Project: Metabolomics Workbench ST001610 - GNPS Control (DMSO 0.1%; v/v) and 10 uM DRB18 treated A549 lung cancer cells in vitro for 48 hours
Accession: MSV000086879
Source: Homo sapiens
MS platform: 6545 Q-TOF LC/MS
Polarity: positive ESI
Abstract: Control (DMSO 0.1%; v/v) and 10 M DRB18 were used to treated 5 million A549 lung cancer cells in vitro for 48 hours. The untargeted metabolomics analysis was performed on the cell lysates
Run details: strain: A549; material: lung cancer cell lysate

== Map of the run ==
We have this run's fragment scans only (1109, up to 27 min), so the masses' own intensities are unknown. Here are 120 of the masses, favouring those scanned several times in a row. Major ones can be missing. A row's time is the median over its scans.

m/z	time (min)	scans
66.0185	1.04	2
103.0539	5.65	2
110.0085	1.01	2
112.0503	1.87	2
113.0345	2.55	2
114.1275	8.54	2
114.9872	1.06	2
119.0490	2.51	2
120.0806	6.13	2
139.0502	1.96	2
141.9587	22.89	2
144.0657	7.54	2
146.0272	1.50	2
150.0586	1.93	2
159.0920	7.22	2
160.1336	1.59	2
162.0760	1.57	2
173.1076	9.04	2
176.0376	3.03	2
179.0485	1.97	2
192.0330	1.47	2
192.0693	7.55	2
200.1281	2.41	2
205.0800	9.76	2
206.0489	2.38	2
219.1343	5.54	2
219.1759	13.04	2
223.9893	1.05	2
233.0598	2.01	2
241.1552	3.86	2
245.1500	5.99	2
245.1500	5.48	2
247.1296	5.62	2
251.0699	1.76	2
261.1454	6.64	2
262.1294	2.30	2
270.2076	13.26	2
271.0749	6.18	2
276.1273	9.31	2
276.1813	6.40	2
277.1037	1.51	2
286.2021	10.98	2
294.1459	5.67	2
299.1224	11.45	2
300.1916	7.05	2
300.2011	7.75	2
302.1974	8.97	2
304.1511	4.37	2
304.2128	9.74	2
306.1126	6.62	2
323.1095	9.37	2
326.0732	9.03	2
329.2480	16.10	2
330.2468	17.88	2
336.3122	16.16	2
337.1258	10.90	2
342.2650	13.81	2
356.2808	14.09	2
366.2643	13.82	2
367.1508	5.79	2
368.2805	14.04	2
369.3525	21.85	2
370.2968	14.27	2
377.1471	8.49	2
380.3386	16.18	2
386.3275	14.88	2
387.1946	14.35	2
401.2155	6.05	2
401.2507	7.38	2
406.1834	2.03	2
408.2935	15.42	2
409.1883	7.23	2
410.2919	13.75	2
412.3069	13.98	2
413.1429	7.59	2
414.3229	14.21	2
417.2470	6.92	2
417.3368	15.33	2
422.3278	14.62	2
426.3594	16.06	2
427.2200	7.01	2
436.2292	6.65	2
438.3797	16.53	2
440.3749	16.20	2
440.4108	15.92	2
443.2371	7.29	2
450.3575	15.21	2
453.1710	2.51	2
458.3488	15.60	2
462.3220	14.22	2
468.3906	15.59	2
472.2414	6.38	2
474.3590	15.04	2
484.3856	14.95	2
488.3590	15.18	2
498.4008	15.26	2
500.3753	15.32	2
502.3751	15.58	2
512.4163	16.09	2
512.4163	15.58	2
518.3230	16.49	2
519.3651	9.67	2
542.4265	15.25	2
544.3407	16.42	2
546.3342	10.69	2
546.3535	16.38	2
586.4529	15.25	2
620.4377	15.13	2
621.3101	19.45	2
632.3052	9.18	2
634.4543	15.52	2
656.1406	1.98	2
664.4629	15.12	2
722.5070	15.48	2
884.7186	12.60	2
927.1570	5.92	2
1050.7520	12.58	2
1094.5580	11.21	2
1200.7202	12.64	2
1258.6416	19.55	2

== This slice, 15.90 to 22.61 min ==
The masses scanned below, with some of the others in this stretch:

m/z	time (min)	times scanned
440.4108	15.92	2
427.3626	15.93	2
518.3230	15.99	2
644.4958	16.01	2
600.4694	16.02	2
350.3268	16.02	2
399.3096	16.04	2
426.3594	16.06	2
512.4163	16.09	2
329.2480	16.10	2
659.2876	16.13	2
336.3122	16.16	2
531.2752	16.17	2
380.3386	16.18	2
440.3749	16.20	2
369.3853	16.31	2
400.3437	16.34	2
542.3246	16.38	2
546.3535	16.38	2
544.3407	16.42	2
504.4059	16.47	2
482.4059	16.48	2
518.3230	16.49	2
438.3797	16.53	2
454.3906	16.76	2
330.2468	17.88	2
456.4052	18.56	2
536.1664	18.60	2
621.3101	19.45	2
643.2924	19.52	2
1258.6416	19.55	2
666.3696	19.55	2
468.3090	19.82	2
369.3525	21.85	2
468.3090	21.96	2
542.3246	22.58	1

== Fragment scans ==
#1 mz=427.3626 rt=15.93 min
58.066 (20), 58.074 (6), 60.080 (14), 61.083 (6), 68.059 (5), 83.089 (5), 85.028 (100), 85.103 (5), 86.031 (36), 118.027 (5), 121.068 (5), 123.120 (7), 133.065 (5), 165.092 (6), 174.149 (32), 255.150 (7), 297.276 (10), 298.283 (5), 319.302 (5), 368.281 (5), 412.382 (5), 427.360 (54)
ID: Small ions: 174.149 C9H20NO2+, 85.028 C4H5O2+, 60.080 C3H10N+, 58.066 C3H8N+. Formula: undetermined. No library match.

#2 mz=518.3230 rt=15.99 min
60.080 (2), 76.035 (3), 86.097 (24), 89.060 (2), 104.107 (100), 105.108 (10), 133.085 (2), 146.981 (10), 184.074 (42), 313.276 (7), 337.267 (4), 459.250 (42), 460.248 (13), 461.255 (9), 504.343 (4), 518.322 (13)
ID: Tentative: LPC 16:0 (C24H50NO7P, [M+Na]+).
Assigned peaks: 518.322: precursor | 459.250: C21H41NaO7P+ (C3H9N lost) | 146.981: C2H5NaO4P+ | 104.107: C5H14NO+ | 86.097: C5H12N+

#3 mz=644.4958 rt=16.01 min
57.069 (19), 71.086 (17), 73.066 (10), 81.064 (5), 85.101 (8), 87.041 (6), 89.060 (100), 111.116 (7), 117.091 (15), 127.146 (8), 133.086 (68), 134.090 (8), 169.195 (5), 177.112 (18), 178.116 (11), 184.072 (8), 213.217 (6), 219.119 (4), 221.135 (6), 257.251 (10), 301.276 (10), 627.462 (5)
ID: [M+NH4]+ of C32H66O11; a weak lead is CCCCCCCCCCCCOCCOCCOCCOCCOCCOCCOCCOCCOCCOCCO or something close to it. Estimated probability 0.51.
Assigned peaks: 177.112: C8H17O4+ | 169.195: C12H25+ | 133.086: C6H13O3+ | 117.091: C6H13O2+ | 111.116: C8H15+ | 89.060: C4H9O2+ | 85.101: C6H13+ | 71.086: C5H11+ | 57.069: C4H9+

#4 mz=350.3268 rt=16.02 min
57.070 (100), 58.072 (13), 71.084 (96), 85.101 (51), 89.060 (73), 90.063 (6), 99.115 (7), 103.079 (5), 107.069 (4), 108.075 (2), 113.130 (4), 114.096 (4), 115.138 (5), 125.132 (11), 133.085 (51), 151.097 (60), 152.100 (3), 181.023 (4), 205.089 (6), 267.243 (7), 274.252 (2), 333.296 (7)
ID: [M+NH4]+ of C19H40O4; a weak lead is 2-[2-(2-tridecoxyethoxy)ethoxy]ethanol, CCCCCCCCCCCCCOCCOCCOCCO or something close to it. Estimated probability 0.58. Likely class: Organooxygen compounds.
Assigned peaks: 151.097: C6H15O4+ (C13H29N lost) | 125.132: C9H17+ | 85.101: C6H13+ | 71.084: C5H11+ | 57.070: C4H9+

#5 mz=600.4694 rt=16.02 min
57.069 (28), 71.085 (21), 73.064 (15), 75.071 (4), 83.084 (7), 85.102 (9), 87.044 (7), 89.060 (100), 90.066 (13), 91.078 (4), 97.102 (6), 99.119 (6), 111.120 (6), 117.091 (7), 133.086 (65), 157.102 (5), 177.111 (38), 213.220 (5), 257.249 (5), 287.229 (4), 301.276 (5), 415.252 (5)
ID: Tentative: Polidocanol (C30H62O10, [M+NH4]+), CCCCCCCCCCCCOCCOCCOCCOCCOCCOCCOCCOCCOCCO, or a close isomer. Branching and double-bond position are not determined by this spectrum. Belongs to Organooxygen compounds.
Assigned peaks: 415.252: C18H39O10+ (C12H27N lost) | 213.220: C14H29O+ | 177.111: C8H17O4+ | 133.086: C6H13O3+ | 117.091: C6H13O2+ | 89.060: C4H9O2+ | 87.044: C4H7O2+ | 85.102: C6H13+ | 73.064: C4H9O+ | 71.085: C5H11+ | 57.069: C4H9+

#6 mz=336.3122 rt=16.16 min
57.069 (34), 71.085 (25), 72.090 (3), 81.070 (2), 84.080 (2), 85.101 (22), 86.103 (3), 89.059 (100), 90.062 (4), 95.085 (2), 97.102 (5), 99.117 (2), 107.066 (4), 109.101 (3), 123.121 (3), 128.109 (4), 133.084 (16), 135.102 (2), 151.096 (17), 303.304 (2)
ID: Likely Triethylene Glycol Monododecyl Ether, CCCCCCCCCCCCOCCOCCOCCO or a close isomer (C18H38O4, [M+NH4]+). Estimated probability 0.77. Likely class: Organooxygen compounds.
Assigned peaks: 151.096: C6H15O4+ (C12H27N lost) | 97.102: C7H13+ | 85.101: C6H13+ | 71.085: C5H11+ | 57.069: C4H9+

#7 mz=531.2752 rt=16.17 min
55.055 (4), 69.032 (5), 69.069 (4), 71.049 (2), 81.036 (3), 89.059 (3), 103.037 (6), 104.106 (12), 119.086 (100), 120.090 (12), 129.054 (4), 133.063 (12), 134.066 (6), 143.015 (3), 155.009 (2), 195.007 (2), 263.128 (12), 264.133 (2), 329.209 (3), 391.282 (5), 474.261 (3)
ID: Small ions: 119.086 C9H11+, 104.106 C5H14NO+. Formula: undetermined. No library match.

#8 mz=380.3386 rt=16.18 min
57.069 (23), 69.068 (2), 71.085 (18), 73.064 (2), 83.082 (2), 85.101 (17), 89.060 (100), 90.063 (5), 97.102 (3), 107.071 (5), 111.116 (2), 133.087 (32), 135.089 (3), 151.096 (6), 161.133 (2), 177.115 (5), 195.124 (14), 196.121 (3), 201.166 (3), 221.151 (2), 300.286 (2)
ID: Likely 3,6,9,12-Tetraoxatetracosan-1-ol, CCCCCCCCCCCCOCCOCCOCCOCCO or a close isomer (C20H42O5, [M+NH4]+). Estimated probability 0.79. Likely class: Organooxygen compounds.
Assigned peaks: 195.124: C8H19O5+ (C12H27N lost) | 151.096: C6H15O4+ | 85.101: C6H13+ | 71.085: C5H11+ | 57.069: C4H9+

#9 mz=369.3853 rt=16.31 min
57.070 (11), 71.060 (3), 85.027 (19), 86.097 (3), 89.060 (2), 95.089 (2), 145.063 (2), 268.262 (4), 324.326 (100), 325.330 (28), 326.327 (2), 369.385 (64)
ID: Likely Stearamidopropyl dimethylamine, CCCCCCCCCCCCCCCCCC(=O)NCCCN(C)C or a close isomer (C23H48N2O, [M+H]+). Estimated probability 0.75. Likely class: Fatty Acyls.
Assigned peaks: 369.385: precursor | 324.326: C21H42NO+ (C2H7N lost) | 57.070: C4H9+

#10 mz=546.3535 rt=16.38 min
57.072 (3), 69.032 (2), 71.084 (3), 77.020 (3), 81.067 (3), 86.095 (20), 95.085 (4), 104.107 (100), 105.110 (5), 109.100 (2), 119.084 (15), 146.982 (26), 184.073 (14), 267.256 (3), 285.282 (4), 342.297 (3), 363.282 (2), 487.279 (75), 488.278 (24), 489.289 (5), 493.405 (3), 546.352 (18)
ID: Likely formula C26H54NO7P ([M+Na]+, ion C26H54NNaO7P+). Estimated probability 0.94. Likely class: Glycerophospholipids.
Assigned peaks: 546.352: precursor | 487.279: C23H45NaO7P+ (C3H9N lost) | 146.982: C2H5NaO4P+ | 104.107: C5H14NO+ | 86.095: C5H12N+

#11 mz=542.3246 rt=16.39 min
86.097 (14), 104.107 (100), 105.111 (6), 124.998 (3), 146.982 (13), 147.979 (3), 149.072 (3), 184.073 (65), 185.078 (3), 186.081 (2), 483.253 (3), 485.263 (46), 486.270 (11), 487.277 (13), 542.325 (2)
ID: Likely the lipid LPC 20:5 (C28H48NO7P, [M+H]+). Estimated probability 0.76.
Assigned peaks: 542.325: precursor | 485.263: C25H42O7P+ (C3H7N lost) | 184.073: C5H15NO4P+ | 104.107: C5H14NO+ | 86.097: C5H12N+

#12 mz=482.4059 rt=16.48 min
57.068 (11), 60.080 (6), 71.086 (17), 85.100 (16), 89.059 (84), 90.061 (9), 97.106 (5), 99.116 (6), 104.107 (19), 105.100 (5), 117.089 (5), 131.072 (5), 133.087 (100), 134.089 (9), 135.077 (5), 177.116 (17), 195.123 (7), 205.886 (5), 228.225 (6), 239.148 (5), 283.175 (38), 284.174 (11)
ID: Likely formula C25H52O7 ([M+NH4]+, ion C25H56NO7+). Estimated probability 0.71.
Assigned peaks: 283.175: C12H27O7+ (C13H29N lost) | 239.148: C10H23O6+ | 195.123: C8H19O5+ | 177.116: C11H15NO+• | 99.116: C7H15+ | 85.100: C6H13+ | 71.086: C5H11+
Candidates for C25H52O7 [M+NH4]+, with the chance of each: 12% CCCCCCCCCCCCCOCCOCCOCCOCCOCCOCCO | 6% CCCCCCCCCCCC(C)OCCOCCOCCOCCOCCOCCO (in silico) | 4% CCCCCCCC(CCCCC)OCCOCCOCCOCCOCCOCCO | 78% other

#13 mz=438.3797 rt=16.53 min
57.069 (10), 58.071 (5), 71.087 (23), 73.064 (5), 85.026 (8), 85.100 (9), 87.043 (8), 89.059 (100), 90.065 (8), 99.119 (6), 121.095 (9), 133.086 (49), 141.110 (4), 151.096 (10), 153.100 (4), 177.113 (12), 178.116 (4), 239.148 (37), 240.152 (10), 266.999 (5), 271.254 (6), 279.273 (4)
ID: Likely formula C23H48O6 ([M+NH4]+, ion C23H52NO6+). Estimated probability 0.85. Likely class: Organooxygen compounds.
Assigned peaks: 239.148: C10H23O6+ (C13H29N lost) | 151.096: C6H15O4+ | 87.043: C4H7O2+ | 85.100: C6H13+ | 73.064: C4H9O+ | 57.069: C4H9+
Candidates for C23H48O6 [M+NH4]+, with the chance of each: 13% 2-[2-[2-[2-(2-tridecoxyethoxy)ethoxy]ethoxy]ethoxy]ethanol, CCCCCCCCCCCCCOCCOCCOCCOCCOCCO | 8% CCCCCCCCCCCC(C)OCCOCCOCCOCCOCCO (in silico) | 3% CCCCCCCC(CCCCC)OCCOCCOCCOCCOCCO | 76% other

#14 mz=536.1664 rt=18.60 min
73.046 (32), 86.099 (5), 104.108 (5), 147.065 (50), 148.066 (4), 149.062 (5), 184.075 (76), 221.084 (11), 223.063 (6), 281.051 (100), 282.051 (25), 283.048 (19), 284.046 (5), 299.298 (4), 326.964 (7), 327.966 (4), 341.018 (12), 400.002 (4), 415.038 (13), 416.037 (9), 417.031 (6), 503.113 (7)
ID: Likely siloxane background ion. Estimated probability 0.95.

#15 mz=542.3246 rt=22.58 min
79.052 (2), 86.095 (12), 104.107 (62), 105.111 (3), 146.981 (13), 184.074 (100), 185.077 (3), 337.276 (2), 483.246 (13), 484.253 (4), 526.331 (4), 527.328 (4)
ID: Likely the lipid LPC 20:5 (C28H48NO7P, [M+H]+). Estimated probability 0.80.
Assigned peaks: 184.074: C5H15NO4P+ | 104.107: C5H14NO+ | 86.095: C5H12N+

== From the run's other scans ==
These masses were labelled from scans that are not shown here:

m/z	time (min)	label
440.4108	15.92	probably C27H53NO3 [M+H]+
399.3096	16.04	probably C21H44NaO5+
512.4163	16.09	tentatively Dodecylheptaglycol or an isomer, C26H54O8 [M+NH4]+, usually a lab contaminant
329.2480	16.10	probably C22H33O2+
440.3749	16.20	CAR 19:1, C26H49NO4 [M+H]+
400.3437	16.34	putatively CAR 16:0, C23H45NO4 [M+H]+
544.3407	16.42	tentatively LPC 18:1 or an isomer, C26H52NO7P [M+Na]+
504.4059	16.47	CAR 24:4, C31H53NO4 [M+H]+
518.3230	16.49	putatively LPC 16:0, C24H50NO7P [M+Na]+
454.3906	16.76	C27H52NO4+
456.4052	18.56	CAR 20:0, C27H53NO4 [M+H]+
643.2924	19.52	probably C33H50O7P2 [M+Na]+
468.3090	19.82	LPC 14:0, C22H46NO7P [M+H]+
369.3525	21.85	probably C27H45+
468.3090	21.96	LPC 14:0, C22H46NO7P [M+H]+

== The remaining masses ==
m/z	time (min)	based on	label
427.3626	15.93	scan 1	not assigned
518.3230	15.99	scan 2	tentatively LPC 16:0 or an isomer, C24H50NO7P [M+Na]+
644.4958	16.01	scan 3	tentatively CCCCCCCCCCCCOCCOCCOCCOCCOCCOCCOCCOCCOCCOCCO or an isomer, C32H66O11 [M+NH4]+, usually a lab contaminant
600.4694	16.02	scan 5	tentatively Polidocanol or an isomer, C30H62O10 [M+NH4]+, usually a lab contaminant
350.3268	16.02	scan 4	tentatively 2-[2-(2-tridecoxyethoxy)ethoxy]ethanol or an isomer, C19H40O4 [M+NH4]+, usually a lab contaminant
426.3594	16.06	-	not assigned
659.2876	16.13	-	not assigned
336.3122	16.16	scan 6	likely Triethylene Glycol Monododecyl Ether or an isomer, C18H38O4 [M+NH4]+, usually a lab contaminant
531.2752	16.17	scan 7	not assigned
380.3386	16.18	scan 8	likely 3,6,9,12-Tetraoxatetracosan-1-ol or an isomer, C20H42O5 [M+NH4]+, usually a lab contaminant
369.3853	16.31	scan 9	likely Stearamidopropyl dimethylamine or an isomer, C23H48N2O [M+H]+, usually a lab contaminant
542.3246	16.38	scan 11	likely LPC 20:5, C28H48NO7P [M+H]+
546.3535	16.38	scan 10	probably C26H54NO7P [M+Na]+
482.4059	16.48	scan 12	probably C25H52O7 [M+NH4]+, in a PEG-type series, so probably a contaminant
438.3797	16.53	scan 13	probably C23H48O6 [M+NH4]+, in a PEG-type series, so probably a contaminant
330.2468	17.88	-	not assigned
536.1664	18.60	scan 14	probably a siloxane background ion
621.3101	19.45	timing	probably [M+H]+ of the molecule that gives 643.2924 (C33H50O7P2)
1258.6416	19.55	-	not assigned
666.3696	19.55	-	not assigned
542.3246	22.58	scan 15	likely LPC 20:5, C28H48NO7P [M+H]+

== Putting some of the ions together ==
- At 19.52 min, 2 masses probably come from one molecule, C33H50O7P2: 643.2924 [M+Na]+ and 621.3101 [M+H]+.